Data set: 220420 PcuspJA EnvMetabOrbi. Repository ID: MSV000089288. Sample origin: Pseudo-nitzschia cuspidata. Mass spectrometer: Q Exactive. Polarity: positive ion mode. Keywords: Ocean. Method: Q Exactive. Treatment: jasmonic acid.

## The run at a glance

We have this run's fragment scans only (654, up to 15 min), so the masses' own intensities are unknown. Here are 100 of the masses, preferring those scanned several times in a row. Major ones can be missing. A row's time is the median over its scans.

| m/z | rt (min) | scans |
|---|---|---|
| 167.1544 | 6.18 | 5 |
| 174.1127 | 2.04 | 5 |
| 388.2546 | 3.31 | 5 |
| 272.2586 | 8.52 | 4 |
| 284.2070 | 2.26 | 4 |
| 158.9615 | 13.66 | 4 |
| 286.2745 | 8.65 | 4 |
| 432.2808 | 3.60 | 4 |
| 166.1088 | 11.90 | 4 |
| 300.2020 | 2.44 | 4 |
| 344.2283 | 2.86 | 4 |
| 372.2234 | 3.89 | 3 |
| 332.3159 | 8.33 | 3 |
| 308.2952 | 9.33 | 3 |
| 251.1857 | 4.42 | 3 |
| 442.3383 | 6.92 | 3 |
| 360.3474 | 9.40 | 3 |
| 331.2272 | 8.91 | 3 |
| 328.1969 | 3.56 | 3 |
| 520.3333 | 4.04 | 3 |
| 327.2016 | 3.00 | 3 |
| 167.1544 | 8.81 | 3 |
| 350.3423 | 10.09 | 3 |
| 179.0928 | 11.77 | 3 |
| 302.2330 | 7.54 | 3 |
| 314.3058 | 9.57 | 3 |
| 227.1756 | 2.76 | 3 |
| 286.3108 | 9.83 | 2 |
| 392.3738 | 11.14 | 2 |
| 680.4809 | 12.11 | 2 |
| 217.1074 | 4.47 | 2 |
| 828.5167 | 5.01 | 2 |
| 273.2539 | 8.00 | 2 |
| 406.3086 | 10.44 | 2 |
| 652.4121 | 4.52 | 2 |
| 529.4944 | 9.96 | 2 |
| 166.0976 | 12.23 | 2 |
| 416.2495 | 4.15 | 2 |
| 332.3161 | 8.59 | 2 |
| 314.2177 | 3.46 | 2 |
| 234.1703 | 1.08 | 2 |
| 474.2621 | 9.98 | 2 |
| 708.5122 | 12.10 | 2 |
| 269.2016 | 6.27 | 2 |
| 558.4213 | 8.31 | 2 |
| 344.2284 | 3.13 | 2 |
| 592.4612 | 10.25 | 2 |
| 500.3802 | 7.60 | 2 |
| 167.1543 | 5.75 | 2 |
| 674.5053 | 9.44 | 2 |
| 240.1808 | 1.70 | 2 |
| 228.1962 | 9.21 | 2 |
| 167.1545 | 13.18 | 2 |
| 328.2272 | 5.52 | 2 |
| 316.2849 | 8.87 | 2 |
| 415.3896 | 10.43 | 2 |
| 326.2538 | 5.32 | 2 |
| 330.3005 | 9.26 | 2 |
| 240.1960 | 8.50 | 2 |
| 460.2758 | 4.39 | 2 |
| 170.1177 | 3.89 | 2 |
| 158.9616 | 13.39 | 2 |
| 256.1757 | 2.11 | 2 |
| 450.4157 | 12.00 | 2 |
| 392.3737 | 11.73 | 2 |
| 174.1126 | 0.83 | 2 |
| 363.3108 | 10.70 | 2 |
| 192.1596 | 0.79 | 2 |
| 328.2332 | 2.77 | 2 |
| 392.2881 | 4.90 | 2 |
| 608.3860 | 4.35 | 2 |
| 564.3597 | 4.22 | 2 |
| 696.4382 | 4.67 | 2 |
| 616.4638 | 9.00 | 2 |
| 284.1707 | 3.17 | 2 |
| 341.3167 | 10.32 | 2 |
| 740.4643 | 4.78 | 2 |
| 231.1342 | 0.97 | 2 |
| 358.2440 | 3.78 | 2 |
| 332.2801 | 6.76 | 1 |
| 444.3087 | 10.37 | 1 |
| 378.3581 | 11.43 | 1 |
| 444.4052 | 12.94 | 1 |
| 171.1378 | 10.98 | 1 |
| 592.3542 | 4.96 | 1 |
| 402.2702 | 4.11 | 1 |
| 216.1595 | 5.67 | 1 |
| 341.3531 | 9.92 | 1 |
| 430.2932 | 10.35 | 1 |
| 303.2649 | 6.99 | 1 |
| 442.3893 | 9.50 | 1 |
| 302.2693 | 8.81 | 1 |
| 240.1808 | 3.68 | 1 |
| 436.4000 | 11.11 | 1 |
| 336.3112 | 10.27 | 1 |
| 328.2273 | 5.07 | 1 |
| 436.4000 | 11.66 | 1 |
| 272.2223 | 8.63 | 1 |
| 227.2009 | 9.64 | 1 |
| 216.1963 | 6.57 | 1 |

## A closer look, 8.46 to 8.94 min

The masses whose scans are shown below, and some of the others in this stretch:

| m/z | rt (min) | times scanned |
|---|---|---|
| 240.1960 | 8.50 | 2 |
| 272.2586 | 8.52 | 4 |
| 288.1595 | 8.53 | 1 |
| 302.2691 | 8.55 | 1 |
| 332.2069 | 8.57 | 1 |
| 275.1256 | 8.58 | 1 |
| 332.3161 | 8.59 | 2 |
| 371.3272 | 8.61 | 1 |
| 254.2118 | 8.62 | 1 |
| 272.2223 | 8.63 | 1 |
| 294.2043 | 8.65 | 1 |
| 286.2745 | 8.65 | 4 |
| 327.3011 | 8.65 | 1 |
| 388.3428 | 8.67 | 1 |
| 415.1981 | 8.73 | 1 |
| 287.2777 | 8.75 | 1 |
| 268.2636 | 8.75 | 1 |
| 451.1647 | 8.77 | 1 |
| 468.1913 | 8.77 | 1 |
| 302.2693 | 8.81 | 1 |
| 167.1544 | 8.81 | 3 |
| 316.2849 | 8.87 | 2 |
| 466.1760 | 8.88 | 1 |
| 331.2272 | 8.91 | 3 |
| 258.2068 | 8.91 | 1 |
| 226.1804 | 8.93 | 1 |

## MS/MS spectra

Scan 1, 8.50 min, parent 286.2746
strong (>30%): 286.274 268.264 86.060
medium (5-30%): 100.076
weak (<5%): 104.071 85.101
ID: C17H36NO2+; most likely C17H35NO2 as [M+H]+. No structure assigned. (p = 0.89).
Peaks:
- m/z 286.274 precursor
- m/z 268.264 C17H34NO+
- m/z 104.071 C4H10NO2+
- m/z 100.076 C5H10NO+
- m/z 86.060 C4H8NO+

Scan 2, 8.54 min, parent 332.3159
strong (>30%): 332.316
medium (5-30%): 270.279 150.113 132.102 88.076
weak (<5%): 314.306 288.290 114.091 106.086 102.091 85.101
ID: The ion is C19H42NO3+. (p = 0.98). Likely class: Organonitrogen compounds.
Peaks:
- m/z 332.316 precursor
- m/z 314.306 C19H40NO2+
- m/z 288.290 C17H38NO2+
- m/z 270.279 C17H36NO+
- m/z 150.113 C6H16NO3+
- m/z 132.102 C6H14NO2+
- m/z 114.091 C6H12NO+
- m/z 102.091 C5H12NO+
- m/z 88.076 C4H10NO+
- m/z 85.101 C6H13+

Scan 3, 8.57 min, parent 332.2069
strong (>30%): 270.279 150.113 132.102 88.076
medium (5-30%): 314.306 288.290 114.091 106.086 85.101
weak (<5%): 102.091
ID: Ranked ion formulas (unconfirmed): C16H30NO6+ 0.59. Assuming C16H30NO6+: assigned product ions: 150.113 C6H16NO3+, 132.102 C6H14NO2+, 114.091 C6H12NO+, 106.086 C4H12NO2+, 102.091 C5H12NO+, 88.076 C4H10NO+, 85.101 C6H13+. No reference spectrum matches.

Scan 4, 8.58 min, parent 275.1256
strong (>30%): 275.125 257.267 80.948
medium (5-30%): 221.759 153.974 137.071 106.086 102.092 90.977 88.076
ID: Small ions: 137.071 C7H9N2O+, 106.086 C4H12NO2+, 102.092 C5H12NO+, 88.076 C4H10NO+. No confident formula. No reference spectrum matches.

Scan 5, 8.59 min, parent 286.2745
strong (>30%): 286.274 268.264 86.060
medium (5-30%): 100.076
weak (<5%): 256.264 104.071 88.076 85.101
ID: C17H36NO2+; most likely C17H35NO2 as [M+H]+. No structure assigned. (p = 0.89).
Peaks:
- m/z 286.274 precursor
- m/z 268.264 C17H34NO+
- m/z 256.264 C16H34NO+
- m/z 100.076 C5H10NO+
- m/z 86.060 C4H8NO+

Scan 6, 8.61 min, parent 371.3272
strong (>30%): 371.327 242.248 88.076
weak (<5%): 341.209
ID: Tentative composition C21H43N2O3+. (p = 0.90).
Peaks:
- m/z 371.327 precursor
- m/z 242.248 C15H32NO+
- m/z 88.076 C4H10NO+

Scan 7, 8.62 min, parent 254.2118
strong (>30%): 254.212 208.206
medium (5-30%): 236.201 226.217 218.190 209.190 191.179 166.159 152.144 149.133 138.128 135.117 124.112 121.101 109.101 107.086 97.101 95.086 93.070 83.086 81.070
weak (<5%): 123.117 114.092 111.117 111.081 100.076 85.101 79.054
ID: The ion is C15H28NO2+. (p = 0.99).
Peaks:
- m/z 254.212 precursor
- m/z 236.201 C15H26NO+
- m/z 226.217 C14H28NO+
- m/z 218.190 C15H24N+
- m/z 209.190 C14H25O+
- m/z 208.206 C14H26N+
- m/z 191.179 C14H23+
- m/z 166.159 C11H20N+
- m/z 152.144 C10H18N+
- m/z 149.133 C11H17+
- m/z 138.128 C9H16N+
- m/z 135.117 C10H15+
- m/z 124.112 C8H14N+
- m/z 123.117 C9H15+
- m/z 121.101 C9H13+
- m/z 114.092 C6H12NO+
- m/z 111.117 C8H15+
- m/z 111.081 C7H11O+
- m/z 109.101 C8H13+
- m/z 107.086 C8H11+
- m/z 100.076 C5H10NO+
- m/z 97.101 C7H13+
- m/z 95.086 C7H11+
- m/z 93.070 C7H9+
- m/z 85.101 C6H13+
- m/z 83.086 C6H11+
- m/z 81.070 C6H9+
- m/z 79.054 C6H7+

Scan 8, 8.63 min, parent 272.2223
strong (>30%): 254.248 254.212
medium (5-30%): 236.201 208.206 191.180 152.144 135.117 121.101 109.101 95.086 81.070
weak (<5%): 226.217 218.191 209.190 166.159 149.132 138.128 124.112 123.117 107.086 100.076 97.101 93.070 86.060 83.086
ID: Tentatively Gly-C13:0, CCCCCCCCCCCCC(=O)NCC(=O)O or a related isomer (C15H29NO3, [M+H]+). (p = 0.54).
Peaks:
- m/z 254.212 C15H28NO2+
- m/z 236.201 C15H26NO+
- m/z 226.217 C14H28NO+
- m/z 209.190 C14H25O+
- m/z 208.206 C14H26N+
- m/z 191.180 C14H23+
- m/z 152.144 C10H18N+
- m/z 138.128 C9H16N+
- m/z 135.117 C10H15+
- m/z 121.101 C9H13+
- m/z 109.101 C8H13+
- m/z 100.076 C5H10NO+
- m/z 95.086 C7H11+
- m/z 81.070 C6H9+

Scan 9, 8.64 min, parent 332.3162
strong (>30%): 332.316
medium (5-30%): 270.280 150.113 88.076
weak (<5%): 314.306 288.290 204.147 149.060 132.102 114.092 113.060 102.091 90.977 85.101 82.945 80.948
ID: The ion is C19H42NO3+. (p = 0.98). Likely class: Organonitrogen compounds.
Peaks:
- m/z 332.316 precursor
- m/z 314.306 C19H40NO2+
- m/z 288.290 C17H38NO2+
- m/z 270.280 C17H36NO+
- m/z 150.113 C6H16NO3+
- m/z 132.102 C6H14NO2+
- m/z 114.092 C6H12NO+
- m/z 113.060 C6H9O2+
- m/z 102.091 C5H12NO+
- m/z 88.076 C4H10NO+
- m/z 85.101 C6H13+

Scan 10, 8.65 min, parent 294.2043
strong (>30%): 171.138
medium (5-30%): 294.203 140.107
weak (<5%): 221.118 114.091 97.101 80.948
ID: Appears at about the same time as scan 8, and the two masses fit one molecule, C15H29NO3, as [M+H]+ there and [M+Na]+ here. Tentatively Gly-C13:0, CCCCCCCCCCCCC(=O)NCC(=O)O or a related isomer (C15H29NO3, [M+Na]+). This ion alone may not settle the call. (p = 0.50).
Peaks:
- m/z 294.203 precursor
- m/z 171.138 C10H19O2+
- m/z 140.107 C8H14NO+
- m/z 114.091 C6H12NO+

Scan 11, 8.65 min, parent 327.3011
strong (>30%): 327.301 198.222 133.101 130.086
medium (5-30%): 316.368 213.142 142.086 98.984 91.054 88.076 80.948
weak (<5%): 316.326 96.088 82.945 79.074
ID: Tentative composition C19H39N2O2+. (p = 0.51).
Peaks:
- m/z 327.301 precursor
- m/z 198.222 C13H28N+
- m/z 142.086 C7H12NO2+
- m/z 133.101 C10H13+
- m/z 130.086 C6H12NO2+
- m/z 91.054 C7H7+
- m/z 88.076 C4H10NO+

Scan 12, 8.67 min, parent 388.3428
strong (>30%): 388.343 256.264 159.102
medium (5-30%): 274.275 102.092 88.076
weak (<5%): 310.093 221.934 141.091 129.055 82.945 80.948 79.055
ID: Tentative composition C22H46NO4+. (p = 0.63).
Peaks:
- m/z 388.343 precursor
- m/z 274.275 C16H36NO2+
- m/z 256.264 C16H34NO+
- m/z 159.102 C8H15O3+
- m/z 102.092 C5H12NO+
- m/z 88.076 C4H10NO+

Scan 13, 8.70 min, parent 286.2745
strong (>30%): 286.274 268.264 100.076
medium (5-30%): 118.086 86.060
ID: C17H36NO2+; most likely C17H35NO2 as [M+H]+. No structure assigned. (p = 0.89).
Peaks:
- m/z 286.274 precursor
- m/z 268.264 C17H34NO+
- m/z 118.086 C5H12NO2+
- m/z 100.076 C5H10NO+
- m/z 86.060 C4H8NO+

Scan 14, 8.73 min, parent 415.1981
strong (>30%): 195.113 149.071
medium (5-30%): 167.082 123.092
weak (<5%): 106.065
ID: C21H27N4O5+; most likely C21H26N4O5 as [M+H]+. No structure assigned. (p = 0.97). Likely class: Benzene and substituted derivatives.
Possible structures for C21H26N4O5 [M+H]+ (probability):
- CCOC(=O)Nc1cc(NC(=O)Nc2ccc(C)c(NC(=O)OCC)c2)ccc1C (11%)
- CCOC(=O)Nc1ccc(C)c(NC(=O)Nc2cc(NC(=O)OCC)ccc2C)c1 (5%)
- something else (84%)
Peaks:
- m/z 195.113 C10H15N2O2+
- m/z 167.082 C8H11N2O2+
- m/z 149.071 C8H9N2O+
- m/z 123.092 C7H11N2+

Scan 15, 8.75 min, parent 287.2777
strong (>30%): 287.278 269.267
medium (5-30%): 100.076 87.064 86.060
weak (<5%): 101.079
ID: The ion is C17H36NO2+. What was isolated is the M+1 isotope of that ion.

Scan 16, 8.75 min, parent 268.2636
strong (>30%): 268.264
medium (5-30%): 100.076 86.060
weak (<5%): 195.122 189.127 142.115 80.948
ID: The ion is C17H34NO+. (p = 1.00).
Possible structures for C17H33NO [M+H]+ (probability):
- 1-tridecylpyrrolidin-2-one, CCCCCCCCCCCCCN1CCCC1=O (11%)
- something else (89%)
Peaks:
- m/z 268.264 precursor
- m/z 100.076 C5H10NO+
- m/z 86.060 C4H8NO+

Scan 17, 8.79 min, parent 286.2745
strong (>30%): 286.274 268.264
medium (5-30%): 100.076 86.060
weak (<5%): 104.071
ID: C17H36NO2+; most likely C17H35NO2 as [M+H]+. No structure assigned. (p = 0.89).
Peaks:
- m/z 286.274 precursor
- m/z 268.264 C17H34NO+
- m/z 100.076 C5H10NO+
- m/z 86.060 C4H8NO+

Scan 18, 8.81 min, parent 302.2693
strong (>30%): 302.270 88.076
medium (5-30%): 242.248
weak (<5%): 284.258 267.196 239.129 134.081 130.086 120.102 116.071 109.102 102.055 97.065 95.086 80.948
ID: The ion is C17H36NO3+. (p = 1.00). Likely class: Carboxylic acids and derivatives.
Peaks:
- m/z 302.270 precursor
- m/z 284.258 C17H34NO2+
- m/z 242.248 C15H32NO+
- m/z 134.081 C5H12NO3+
- m/z 116.071 C5H10NO2+
- m/z 102.055 C4H8NO2+
- m/z 88.076 C4H10NO+

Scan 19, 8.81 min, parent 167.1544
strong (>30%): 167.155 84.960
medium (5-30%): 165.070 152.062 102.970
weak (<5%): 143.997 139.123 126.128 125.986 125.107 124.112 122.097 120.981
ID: Tentative composition C10H19N2+. The call may need more than this one scan.

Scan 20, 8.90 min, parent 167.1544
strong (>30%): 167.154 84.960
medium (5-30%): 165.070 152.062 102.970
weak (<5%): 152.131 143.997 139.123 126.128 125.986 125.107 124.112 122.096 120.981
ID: Tentative composition C10H19N2+. The call may need more than this one scan.

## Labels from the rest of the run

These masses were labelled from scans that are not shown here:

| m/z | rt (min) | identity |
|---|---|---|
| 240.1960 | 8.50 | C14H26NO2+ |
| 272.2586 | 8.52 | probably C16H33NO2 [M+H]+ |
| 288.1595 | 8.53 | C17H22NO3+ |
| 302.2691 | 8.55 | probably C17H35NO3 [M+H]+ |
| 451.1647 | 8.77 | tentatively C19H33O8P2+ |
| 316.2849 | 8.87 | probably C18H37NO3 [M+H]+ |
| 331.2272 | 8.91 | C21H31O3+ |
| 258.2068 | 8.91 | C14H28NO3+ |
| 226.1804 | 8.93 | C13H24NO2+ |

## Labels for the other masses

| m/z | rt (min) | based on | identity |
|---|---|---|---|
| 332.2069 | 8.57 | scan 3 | unknown |
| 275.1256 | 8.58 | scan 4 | unknown |
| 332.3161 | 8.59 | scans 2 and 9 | C19H42NO3+ |
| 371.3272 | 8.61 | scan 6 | tentatively C21H43N2O3+ |
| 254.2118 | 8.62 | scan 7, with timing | probably [M+H-H2O]+ of the molecule that gives 272.2223 (tentatively Gly-C13:0 or an isomer) |
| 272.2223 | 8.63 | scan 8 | tentatively Gly-C13:0 or an isomer, C15H29NO3 [M+H]+ |
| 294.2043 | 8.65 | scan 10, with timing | probably [M+Na]+ of the molecule that gives 272.2223 (tentatively Gly-C13:0 or an isomer) |
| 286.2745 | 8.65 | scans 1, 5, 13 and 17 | probably C17H35NO2 [M+H]+ |
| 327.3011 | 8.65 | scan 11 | tentatively C19H39N2O2+ |
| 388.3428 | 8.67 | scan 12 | tentatively C22H46NO4+ |
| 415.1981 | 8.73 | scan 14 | probably C21H26N4O5 [M+H]+ |
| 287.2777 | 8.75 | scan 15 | perhaps an isotope peak of C17H36NO2+ |
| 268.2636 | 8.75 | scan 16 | C17H34NO+ |
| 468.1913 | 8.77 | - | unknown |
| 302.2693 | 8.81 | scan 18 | C17H36NO3+ |
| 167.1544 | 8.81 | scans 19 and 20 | tentatively C10H19N2+ |
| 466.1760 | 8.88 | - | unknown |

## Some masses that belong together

- At 8.63 min, 3 masses probably come from one molecule, tentatively Gly-C13:0 or an isomer (C15H29NO3): 272.2223 [M+H]+, 294.2043 [M+Na]+ and 254.2118 [M+H-H2O]+.